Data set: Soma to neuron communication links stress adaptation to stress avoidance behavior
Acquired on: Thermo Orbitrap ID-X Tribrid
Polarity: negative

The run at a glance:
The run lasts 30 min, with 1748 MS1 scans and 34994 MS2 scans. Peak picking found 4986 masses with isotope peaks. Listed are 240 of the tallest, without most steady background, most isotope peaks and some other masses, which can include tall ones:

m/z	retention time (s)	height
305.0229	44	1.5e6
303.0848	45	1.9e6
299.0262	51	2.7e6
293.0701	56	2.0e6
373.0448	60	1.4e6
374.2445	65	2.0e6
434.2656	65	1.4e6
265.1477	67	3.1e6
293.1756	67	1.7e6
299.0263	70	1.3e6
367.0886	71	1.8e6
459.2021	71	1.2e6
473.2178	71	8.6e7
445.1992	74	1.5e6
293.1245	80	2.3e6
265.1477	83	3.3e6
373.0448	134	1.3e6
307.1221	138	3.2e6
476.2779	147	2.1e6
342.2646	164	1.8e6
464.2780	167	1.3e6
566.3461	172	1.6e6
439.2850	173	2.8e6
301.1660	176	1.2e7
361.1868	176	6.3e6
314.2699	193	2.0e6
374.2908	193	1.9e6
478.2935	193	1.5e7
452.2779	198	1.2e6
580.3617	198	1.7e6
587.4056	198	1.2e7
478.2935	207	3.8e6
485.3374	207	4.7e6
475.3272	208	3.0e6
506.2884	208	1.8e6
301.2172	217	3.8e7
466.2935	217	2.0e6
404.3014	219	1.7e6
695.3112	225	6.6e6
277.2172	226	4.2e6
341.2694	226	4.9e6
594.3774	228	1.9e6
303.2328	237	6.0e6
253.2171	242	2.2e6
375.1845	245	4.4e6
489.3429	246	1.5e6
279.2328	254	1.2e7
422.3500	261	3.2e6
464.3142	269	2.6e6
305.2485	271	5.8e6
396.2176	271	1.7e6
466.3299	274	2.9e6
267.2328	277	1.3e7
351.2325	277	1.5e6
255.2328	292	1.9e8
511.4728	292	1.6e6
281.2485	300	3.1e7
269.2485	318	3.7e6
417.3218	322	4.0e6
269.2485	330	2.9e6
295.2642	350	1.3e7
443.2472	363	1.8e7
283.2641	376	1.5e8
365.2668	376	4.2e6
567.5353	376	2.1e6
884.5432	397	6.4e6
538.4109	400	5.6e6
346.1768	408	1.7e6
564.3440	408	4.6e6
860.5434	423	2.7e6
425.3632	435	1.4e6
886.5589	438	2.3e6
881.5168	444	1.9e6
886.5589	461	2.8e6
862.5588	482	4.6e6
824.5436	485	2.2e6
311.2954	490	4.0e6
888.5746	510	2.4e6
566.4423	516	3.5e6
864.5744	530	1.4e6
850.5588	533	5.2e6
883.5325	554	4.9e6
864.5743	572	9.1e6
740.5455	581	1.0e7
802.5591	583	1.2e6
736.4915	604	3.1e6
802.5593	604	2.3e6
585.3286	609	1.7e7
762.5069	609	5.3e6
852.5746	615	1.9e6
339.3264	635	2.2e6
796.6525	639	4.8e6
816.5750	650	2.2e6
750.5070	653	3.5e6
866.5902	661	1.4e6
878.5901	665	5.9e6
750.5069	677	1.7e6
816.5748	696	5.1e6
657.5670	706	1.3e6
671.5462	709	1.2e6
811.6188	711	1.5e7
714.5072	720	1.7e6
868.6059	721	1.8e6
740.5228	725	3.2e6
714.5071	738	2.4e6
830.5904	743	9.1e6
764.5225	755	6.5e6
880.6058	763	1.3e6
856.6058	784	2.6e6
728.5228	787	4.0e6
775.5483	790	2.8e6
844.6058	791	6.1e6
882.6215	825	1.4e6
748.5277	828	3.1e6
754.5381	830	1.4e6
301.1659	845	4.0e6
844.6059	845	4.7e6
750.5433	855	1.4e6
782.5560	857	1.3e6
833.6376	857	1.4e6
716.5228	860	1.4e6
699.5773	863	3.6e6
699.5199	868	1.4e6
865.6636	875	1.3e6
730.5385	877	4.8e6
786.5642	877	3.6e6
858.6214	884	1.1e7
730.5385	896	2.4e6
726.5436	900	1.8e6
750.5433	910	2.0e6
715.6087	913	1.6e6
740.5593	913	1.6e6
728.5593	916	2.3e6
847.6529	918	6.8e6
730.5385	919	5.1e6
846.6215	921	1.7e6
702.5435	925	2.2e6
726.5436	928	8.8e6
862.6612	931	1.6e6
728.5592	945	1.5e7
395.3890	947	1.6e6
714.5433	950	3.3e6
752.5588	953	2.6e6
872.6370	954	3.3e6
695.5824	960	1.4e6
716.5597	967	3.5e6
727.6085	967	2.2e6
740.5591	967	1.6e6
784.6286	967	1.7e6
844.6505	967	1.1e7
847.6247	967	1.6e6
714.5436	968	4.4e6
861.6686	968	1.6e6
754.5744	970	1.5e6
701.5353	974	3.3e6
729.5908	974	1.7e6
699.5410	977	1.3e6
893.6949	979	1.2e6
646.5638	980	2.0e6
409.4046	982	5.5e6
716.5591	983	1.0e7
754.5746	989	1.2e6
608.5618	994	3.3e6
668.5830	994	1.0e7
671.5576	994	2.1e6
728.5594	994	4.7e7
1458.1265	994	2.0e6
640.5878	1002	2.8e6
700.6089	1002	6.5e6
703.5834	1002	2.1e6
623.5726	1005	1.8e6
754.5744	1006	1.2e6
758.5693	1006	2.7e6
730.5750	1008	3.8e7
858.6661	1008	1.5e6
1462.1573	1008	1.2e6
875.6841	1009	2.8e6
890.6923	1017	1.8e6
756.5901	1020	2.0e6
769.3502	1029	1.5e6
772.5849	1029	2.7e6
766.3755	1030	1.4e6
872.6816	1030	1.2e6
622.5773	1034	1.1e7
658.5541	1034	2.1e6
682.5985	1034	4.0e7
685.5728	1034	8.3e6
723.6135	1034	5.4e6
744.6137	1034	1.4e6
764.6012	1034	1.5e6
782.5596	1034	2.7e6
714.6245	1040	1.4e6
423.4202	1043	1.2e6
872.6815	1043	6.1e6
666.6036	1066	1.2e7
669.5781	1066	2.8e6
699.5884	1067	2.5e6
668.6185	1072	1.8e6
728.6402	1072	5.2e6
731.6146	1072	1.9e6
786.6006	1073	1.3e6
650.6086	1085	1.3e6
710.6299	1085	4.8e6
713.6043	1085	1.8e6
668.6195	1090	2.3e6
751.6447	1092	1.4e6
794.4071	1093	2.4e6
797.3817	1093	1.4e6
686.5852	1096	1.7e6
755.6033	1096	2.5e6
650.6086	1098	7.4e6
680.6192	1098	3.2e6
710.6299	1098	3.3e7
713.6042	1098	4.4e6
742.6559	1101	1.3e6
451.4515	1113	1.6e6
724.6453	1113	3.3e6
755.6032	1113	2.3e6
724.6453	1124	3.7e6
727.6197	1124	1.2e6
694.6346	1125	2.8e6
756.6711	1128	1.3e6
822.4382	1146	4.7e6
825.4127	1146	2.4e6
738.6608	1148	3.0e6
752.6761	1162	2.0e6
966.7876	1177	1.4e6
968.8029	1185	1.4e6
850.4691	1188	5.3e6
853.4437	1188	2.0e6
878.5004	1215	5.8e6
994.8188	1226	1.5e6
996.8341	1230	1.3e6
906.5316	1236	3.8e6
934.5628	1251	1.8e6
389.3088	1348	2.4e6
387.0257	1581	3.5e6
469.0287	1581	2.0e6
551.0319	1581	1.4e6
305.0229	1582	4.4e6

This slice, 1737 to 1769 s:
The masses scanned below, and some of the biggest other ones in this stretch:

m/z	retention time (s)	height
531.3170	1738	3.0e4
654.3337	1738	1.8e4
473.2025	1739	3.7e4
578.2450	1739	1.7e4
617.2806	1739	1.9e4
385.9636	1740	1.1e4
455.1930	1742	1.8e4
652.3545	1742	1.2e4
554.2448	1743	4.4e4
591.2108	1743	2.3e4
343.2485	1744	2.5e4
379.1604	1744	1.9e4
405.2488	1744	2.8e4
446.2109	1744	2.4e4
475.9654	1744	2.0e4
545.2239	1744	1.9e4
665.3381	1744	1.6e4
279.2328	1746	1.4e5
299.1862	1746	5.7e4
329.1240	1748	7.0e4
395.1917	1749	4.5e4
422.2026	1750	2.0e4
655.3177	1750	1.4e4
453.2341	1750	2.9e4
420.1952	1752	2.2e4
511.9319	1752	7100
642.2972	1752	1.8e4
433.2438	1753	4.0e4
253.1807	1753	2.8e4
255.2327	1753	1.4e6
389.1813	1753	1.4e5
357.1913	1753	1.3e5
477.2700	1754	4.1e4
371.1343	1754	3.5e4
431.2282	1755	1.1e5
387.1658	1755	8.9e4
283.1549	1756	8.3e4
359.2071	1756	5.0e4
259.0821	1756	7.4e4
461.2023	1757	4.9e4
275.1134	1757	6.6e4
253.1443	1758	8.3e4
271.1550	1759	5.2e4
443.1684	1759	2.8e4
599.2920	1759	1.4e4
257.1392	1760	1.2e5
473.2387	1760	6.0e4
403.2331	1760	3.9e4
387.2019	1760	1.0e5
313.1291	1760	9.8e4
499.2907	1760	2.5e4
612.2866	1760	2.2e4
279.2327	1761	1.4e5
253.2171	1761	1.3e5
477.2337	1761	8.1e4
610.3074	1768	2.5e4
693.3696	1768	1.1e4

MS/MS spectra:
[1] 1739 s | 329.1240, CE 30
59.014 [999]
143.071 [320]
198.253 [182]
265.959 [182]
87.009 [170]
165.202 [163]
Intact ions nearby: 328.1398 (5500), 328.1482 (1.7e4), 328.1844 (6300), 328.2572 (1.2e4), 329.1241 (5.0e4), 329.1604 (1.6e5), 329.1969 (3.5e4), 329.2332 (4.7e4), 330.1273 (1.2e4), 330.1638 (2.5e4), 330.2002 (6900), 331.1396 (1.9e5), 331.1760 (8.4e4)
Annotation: Ion formula probably C15H21O8-. This scan alone may not settle the call. Estimated probability 0.90. The spectrum may be mixed.
Peak formulas, by exact mass:
143.071 C7H11O3-
87.009 C3H3O3-
59.014 C2H3O2-

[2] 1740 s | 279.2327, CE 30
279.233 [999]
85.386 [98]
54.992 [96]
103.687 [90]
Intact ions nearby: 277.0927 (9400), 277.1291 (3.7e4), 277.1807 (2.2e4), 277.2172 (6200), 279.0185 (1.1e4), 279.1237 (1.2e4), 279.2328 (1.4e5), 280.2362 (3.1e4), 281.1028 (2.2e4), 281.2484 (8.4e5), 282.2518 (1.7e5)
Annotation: Composition C18H31O2-; not identified further. This scan alone may not settle the call.

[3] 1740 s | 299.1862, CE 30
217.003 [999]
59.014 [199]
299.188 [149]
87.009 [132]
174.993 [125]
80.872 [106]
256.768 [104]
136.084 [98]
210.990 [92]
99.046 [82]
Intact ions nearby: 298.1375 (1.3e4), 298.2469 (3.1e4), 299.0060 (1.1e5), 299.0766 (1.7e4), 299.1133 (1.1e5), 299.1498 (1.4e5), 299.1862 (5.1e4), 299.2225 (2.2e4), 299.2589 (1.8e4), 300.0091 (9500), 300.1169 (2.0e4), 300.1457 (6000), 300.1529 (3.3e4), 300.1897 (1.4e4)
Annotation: Ion formula probably C16H27O5-. Another ion of the same compound would help confirm this. Much of the strong signal is not assigned to this ion. The spectrum may be mixed.

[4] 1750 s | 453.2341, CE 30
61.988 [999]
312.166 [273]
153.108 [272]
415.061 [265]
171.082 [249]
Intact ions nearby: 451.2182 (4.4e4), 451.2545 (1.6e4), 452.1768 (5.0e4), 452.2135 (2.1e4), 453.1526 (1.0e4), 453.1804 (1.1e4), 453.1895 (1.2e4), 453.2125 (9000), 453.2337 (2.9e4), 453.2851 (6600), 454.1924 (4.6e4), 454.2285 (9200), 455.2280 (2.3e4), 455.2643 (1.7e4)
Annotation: Ion formula probably C20H37O11-. Another ion of the same compound would help confirm this. Much of the strong signal is not assigned to this ion. The spectrum may be mixed.

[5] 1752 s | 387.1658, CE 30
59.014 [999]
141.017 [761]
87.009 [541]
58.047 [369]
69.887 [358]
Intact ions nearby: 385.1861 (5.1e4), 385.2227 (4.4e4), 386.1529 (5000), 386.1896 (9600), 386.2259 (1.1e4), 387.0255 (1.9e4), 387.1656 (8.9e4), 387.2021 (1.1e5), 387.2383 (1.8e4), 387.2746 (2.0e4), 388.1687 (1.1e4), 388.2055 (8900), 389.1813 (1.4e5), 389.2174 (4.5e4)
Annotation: Composition C18H27O9-; not identified further. This scan alone may not settle the call. Estimated probability 0.93. The spectrum may be mixed.
Peak formulas, by exact mass:
87.009 C3H3O3-
59.014 C2H3O2-

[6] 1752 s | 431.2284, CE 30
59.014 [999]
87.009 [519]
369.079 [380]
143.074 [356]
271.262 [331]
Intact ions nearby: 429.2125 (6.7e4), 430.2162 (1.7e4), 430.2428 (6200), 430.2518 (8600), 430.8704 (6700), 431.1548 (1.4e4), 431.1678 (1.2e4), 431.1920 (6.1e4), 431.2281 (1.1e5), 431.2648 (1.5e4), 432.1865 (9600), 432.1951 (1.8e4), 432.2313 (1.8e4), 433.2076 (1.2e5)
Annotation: Ion formula probably C21H35O9-. This scan alone may not settle the call. Estimated probability 0.83.
Peak formulas, by exact mass:
87.009 C3H3O3-
59.014 C2H3O2-

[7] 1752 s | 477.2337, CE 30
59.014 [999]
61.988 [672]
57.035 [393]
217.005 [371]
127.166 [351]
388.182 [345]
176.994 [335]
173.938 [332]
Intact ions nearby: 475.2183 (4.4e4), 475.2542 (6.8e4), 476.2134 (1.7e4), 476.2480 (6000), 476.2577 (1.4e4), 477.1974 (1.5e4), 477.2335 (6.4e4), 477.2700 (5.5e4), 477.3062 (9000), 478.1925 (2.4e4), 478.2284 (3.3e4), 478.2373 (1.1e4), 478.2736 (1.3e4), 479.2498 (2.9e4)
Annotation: Ion formula probably C22H37O11-. This scan alone may not settle the call. Much of the strong signal is not assigned to this ion. The spectrum may be mixed.

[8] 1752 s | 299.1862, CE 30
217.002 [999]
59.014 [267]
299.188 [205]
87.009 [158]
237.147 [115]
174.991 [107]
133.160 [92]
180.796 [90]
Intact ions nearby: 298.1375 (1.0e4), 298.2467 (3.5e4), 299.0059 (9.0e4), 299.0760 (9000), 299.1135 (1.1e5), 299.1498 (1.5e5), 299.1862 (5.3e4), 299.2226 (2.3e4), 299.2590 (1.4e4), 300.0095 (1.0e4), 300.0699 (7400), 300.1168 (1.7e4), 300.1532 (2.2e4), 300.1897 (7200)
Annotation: Ion formula probably C16H27O5-. Another ion of the same compound would help confirm this. Much of the strong signal is not assigned to this ion. The spectrum may be mixed.

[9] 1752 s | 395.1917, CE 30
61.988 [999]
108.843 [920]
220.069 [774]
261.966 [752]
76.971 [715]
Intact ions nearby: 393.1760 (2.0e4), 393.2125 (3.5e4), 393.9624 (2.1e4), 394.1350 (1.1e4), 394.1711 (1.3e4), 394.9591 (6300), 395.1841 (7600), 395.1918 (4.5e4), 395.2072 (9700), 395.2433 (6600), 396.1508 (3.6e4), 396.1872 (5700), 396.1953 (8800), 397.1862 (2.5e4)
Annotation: Ion formula probably C17H31O10-. Another ion of the same compound would help confirm this. Much of the strong signal is not assigned to this ion.

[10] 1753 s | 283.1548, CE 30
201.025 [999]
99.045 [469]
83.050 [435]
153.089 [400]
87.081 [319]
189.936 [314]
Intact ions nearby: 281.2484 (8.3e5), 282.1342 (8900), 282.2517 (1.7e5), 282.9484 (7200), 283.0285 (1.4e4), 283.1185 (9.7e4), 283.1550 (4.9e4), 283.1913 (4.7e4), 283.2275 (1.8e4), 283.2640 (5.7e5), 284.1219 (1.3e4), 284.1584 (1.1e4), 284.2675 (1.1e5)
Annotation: Ion formula probably C15H23O5-. This scan alone may not settle the call. The spectrum may be mixed.

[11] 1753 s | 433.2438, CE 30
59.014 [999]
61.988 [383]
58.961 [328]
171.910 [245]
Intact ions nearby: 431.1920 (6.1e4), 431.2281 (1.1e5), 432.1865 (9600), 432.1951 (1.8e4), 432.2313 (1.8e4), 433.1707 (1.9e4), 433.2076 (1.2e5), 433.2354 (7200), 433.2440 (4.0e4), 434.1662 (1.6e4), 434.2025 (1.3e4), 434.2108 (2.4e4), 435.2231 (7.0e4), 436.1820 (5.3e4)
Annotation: Composition C21H37O9-; not identified further. This scan alone may not settle the call. Estimated probability 0.92. The spectrum may be mixed.
Peak formulas, by exact mass:
59.014 C2H3O2-

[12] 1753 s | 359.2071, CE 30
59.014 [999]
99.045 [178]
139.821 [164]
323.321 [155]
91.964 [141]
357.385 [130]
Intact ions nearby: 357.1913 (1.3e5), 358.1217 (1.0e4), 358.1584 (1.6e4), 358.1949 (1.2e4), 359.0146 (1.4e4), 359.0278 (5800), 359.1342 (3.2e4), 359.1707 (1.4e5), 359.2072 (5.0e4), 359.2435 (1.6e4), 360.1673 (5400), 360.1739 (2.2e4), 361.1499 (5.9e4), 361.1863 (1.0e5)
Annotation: Ion formula probably C18H31O7-. Estimated probability 0.76. The spectrum may be mixed.
Peak formulas, by exact mass:
99.045 C5H7O2-
59.014 C2H3O2-

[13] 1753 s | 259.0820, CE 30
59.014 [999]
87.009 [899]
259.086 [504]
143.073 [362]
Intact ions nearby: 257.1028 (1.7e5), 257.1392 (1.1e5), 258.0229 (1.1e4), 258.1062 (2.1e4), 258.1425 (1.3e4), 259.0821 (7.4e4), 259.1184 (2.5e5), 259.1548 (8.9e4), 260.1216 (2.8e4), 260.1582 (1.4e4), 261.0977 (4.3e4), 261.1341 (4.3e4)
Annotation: Ion formula probably C11H15O7-. Estimated probability 0.57. The spectrum may be mixed.
Peak formulas, by exact mass:
87.009 C3H3O3-
59.014 C2H3O2-

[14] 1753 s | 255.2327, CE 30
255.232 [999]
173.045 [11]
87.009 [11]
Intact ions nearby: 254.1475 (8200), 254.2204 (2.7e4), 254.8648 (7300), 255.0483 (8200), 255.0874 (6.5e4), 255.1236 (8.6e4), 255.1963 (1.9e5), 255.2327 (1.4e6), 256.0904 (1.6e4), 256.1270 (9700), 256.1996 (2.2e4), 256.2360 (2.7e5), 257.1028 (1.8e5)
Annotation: Ion formula probably C16H31O2-. This scan alone may not settle the call.

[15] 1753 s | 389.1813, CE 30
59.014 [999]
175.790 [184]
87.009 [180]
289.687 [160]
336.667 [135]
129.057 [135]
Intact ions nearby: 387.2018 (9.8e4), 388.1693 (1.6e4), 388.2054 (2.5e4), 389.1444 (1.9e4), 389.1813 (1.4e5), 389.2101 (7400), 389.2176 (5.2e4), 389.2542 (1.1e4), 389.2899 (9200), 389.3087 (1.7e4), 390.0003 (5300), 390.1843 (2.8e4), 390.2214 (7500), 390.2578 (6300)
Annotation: Ion formula probably C18H29O9-. Estimated probability 0.76.
Peak formulas, by exact mass:
129.057 C6H9O3-
87.009 C3H3O3-
59.014 C2H3O2-

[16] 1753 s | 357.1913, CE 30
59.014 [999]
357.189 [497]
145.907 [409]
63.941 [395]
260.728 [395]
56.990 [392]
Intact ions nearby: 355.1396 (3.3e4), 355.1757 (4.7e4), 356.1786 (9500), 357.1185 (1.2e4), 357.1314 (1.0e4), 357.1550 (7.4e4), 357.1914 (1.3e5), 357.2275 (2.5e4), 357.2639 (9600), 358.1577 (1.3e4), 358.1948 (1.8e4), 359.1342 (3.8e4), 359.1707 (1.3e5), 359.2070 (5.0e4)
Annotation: Ion formula probably C18H29O7-. Much of the strong signal is not assigned to this ion. The spectrum may be mixed.

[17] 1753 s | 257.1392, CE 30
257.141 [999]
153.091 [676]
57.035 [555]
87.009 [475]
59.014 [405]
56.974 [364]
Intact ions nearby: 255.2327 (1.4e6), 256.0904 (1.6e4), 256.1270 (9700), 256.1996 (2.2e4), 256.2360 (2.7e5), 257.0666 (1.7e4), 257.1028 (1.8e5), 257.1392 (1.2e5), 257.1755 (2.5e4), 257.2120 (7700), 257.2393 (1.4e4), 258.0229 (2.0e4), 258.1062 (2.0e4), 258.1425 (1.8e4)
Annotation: Ion formula probably C13H21O5-. Estimated probability 0.86. The spectrum may be mixed.
Peak formulas, by exact mass:
257.141 precursor
153.091 C9H13O2-
87.009 C3H3O3-
59.014 C2H3O2-
57.035 C3H5O-

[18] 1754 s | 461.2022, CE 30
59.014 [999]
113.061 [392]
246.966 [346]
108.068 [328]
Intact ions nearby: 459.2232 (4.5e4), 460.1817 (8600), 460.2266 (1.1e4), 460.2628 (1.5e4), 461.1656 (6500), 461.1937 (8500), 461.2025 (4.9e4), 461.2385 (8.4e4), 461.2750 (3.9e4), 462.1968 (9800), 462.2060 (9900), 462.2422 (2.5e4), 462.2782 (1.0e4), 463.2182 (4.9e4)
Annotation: Ion formula probably C21H33O11-. Estimated probability 0.83. The spectrum may be mixed.
Peak formulas, by exact mass:
113.061 C6H9O2-
59.014 C2H3O2-

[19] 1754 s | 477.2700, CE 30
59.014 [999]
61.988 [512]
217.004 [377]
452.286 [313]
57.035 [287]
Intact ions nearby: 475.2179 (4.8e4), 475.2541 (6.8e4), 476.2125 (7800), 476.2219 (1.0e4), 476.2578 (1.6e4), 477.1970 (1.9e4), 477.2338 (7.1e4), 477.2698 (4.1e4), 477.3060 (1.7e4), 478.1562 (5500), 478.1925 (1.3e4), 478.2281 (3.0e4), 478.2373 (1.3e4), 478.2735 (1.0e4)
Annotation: Ion formula probably C23H41O10-. Another ion of the same compound would help confirm this. Estimated probability 0.66. The spectrum may be mixed.
Peak formulas, by exact mass:
59.014 C2H3O2-
57.035 C3H5O-

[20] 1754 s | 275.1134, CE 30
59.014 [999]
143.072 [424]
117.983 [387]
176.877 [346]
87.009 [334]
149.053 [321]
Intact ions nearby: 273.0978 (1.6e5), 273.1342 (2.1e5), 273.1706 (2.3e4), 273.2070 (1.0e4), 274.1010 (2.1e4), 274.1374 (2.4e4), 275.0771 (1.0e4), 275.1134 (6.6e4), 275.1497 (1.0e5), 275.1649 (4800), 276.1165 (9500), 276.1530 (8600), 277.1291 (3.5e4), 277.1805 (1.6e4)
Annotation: Ion formula probably C12H19O7-. Estimated probability 0.57. The spectrum may be mixed.
Peak formulas, by exact mass:
143.072 C7H11O3-
87.009 C3H3O3-
59.014 C2H3O2-

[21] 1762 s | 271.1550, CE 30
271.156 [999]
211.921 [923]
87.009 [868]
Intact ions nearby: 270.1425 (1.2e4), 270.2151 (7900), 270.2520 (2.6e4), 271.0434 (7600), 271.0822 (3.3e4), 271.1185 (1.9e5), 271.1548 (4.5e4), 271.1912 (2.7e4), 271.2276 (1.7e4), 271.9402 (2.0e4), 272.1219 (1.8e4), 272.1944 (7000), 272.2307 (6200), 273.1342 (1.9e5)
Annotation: Composition C14H23O5-; not identified further. This scan alone may not settle the call. The spectrum may be mixed.

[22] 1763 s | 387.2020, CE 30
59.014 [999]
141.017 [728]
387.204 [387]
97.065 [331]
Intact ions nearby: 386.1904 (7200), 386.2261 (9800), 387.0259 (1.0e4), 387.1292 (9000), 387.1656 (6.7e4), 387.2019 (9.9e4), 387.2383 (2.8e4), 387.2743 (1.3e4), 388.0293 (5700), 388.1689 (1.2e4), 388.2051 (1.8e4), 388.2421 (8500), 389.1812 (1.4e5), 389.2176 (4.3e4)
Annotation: Composition C19H31O8-; not identified further. This scan alone may not settle the call. Estimated probability 0.91. The spectrum may be mixed.
Peak formulas, by exact mass:
387.204 precursor
97.065 C6H9O-
59.014 C2H3O2-

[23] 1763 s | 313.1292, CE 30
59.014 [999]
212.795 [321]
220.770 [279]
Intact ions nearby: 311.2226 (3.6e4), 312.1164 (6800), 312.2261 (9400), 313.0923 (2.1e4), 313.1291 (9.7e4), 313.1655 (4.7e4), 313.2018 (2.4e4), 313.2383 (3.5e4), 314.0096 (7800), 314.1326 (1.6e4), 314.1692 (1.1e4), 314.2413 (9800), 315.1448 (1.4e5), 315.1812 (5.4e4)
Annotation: Ion formula probably C15H21O7-. This scan alone may not settle the call. Estimated probability 0.88. The spectrum may be mixed.
Peak formulas, by exact mass:
59.014 C2H3O2-

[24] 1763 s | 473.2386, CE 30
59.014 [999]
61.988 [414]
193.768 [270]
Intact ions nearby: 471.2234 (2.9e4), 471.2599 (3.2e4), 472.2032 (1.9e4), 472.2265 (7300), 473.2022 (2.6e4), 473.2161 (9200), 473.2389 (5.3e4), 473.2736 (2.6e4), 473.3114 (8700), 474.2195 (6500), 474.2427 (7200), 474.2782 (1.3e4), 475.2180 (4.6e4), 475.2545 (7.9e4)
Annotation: Ion formula probably C23H37O10-. Another ion of the same compound would help confirm this. Estimated probability 0.71. The spectrum may be mixed.
Peak formulas, by exact mass:
59.014 C2H3O2-

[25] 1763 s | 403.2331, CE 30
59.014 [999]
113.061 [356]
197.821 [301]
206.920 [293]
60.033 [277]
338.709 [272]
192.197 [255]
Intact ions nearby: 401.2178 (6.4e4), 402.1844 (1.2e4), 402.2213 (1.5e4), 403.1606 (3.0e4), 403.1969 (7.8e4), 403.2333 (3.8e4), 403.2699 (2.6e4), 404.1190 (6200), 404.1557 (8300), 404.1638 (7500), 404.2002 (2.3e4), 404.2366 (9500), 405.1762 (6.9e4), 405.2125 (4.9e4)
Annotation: Ion formula probably C20H35O8-. Much of the strong signal is not assigned to this ion. The spectrum may be mixed.

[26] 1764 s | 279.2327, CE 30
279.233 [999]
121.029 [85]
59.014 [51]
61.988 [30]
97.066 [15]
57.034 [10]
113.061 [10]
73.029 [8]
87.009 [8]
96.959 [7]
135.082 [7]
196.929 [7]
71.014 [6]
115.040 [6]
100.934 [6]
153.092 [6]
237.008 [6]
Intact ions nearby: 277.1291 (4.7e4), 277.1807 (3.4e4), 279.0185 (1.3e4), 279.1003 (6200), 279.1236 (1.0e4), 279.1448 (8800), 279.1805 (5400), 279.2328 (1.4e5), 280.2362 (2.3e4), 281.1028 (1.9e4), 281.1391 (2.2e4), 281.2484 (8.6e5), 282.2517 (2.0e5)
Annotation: Composition C18H31O2-; not identified further.

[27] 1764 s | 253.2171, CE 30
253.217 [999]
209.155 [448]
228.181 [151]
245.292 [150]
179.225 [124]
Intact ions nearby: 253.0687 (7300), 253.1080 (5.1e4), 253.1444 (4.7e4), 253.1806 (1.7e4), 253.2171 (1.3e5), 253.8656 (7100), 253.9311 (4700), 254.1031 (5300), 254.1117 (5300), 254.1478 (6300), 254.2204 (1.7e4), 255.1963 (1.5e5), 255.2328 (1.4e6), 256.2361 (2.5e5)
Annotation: C16H29O2-; most likely C16H30O2 as [M-H]-. No structure assigned. Estimated probability 0.73. The spectrum may be mixed.
Peak formulas, by exact mass:
253.217 precursor
209.155 C13H21O2- loss of C3H8

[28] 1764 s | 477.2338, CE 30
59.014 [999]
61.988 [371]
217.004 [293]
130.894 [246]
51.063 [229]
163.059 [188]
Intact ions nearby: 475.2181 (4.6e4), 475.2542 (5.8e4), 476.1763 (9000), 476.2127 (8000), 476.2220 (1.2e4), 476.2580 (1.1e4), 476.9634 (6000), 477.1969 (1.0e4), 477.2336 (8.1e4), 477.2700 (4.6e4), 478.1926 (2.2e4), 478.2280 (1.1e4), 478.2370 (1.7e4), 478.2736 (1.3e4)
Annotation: Ion formula probably C22H37O11-. This scan alone may not settle the call. Much of the strong signal is not assigned to this ion.

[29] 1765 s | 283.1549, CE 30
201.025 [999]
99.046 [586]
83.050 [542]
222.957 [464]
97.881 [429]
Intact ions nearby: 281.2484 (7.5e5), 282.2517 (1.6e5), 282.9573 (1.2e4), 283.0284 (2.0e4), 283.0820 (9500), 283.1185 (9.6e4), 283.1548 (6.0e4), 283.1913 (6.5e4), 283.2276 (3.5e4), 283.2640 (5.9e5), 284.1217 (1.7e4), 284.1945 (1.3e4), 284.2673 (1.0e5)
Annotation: Ion formula probably C15H23O5-. The spectrum may be mixed.

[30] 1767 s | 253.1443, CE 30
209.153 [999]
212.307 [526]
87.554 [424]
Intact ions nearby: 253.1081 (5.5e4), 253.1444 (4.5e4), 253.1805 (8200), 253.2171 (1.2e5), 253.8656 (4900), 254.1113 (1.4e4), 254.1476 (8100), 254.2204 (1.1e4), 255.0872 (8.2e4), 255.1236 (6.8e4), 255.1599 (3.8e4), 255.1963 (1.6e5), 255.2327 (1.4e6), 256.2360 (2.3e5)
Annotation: Composition C14H21O4-; not identified further. This scan alone may not settle the call. The spectrum may be mixed.

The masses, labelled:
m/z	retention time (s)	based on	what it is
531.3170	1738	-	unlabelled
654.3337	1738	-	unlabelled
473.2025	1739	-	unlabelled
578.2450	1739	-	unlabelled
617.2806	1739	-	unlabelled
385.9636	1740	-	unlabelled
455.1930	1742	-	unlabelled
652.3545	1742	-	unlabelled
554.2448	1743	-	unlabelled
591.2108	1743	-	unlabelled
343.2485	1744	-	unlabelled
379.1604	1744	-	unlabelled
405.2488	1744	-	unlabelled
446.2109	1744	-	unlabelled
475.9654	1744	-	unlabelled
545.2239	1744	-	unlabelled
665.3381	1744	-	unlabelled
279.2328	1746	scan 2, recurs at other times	probably C18H31O2- (perhaps background, or a peak's tail)
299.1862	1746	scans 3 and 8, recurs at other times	tentatively C16H27O5- (the spectrum may be mixed) (perhaps background, or a peak's tail)
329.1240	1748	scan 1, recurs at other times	tentatively C15H21O8- (the spectrum may be mixed) (perhaps background, or a peak's tail)
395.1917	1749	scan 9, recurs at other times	tentatively C17H31O10- (the spectrum may be mixed) (perhaps background, or a peak's tail)
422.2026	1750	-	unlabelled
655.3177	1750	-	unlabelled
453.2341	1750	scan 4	tentatively C20H37O11- (the spectrum may be mixed)
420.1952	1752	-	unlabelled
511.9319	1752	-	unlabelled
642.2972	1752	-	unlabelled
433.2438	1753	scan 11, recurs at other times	probably C21H37O9- (the spectrum may be mixed) (perhaps background, or a peak's tail)
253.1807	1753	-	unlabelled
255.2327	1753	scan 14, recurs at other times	tentatively C16H31O2- (perhaps background, or a peak's tail)
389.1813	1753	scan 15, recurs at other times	tentatively C18H29O9- (perhaps background, or a peak's tail)
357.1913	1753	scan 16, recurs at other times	tentatively C18H29O7- (the spectrum may be mixed) (perhaps background, or a peak's tail)
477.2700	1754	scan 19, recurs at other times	tentatively C23H41O10- (the spectrum may be mixed) (perhaps background, or a peak's tail)
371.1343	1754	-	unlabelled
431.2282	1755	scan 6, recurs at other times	tentatively C21H35O9- (perhaps background, or a peak's tail)
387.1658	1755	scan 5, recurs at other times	probably C18H27O9- (the spectrum may be mixed) (perhaps background, or a peak's tail)
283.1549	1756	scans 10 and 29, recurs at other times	tentatively C15H23O5- (the spectrum may be mixed) (perhaps background, or a peak's tail)
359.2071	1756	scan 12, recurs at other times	tentatively C18H31O7- (the spectrum may be mixed) (perhaps background, or a peak's tail)
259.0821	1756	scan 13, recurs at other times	tentatively C11H15O7- (the spectrum may be mixed) (perhaps background, or a peak's tail)
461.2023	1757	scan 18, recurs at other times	tentatively C21H33O11- (the spectrum may be mixed) (perhaps background, or a peak's tail)
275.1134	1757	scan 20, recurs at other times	tentatively C12H19O7- (the spectrum may be mixed) (perhaps background, or a peak's tail)
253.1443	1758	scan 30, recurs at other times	probably C14H21O4- (the spectrum may be mixed) (perhaps background, or a peak's tail)
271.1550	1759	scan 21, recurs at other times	probably C14H23O5- (the spectrum may be mixed) (perhaps background, or a peak's tail)
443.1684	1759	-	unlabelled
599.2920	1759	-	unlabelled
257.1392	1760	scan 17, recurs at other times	tentatively C13H21O5- (the spectrum may be mixed) (perhaps background, or a peak's tail)
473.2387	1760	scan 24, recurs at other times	tentatively C23H37O10- (the spectrum may be mixed) (perhaps background, or a peak's tail)
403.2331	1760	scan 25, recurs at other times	tentatively C20H35O8- (the spectrum may be mixed) (perhaps background, or a peak's tail)
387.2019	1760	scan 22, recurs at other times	probably C19H31O8- (the spectrum may be mixed) (perhaps background, or a peak's tail)
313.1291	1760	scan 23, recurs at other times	tentatively C15H21O7- (the spectrum may be mixed) (perhaps background, or a peak's tail)
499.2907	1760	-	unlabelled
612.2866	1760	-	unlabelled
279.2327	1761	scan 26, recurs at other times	probably C18H31O2- (perhaps background, or a peak's tail)
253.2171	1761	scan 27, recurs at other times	probably C16H30O2 [M-H]- (the spectrum may be mixed) (perhaps background, or a peak's tail)
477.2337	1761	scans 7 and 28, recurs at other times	tentatively C22H37O11- (the spectrum may be mixed) (perhaps background, or a peak's tail)
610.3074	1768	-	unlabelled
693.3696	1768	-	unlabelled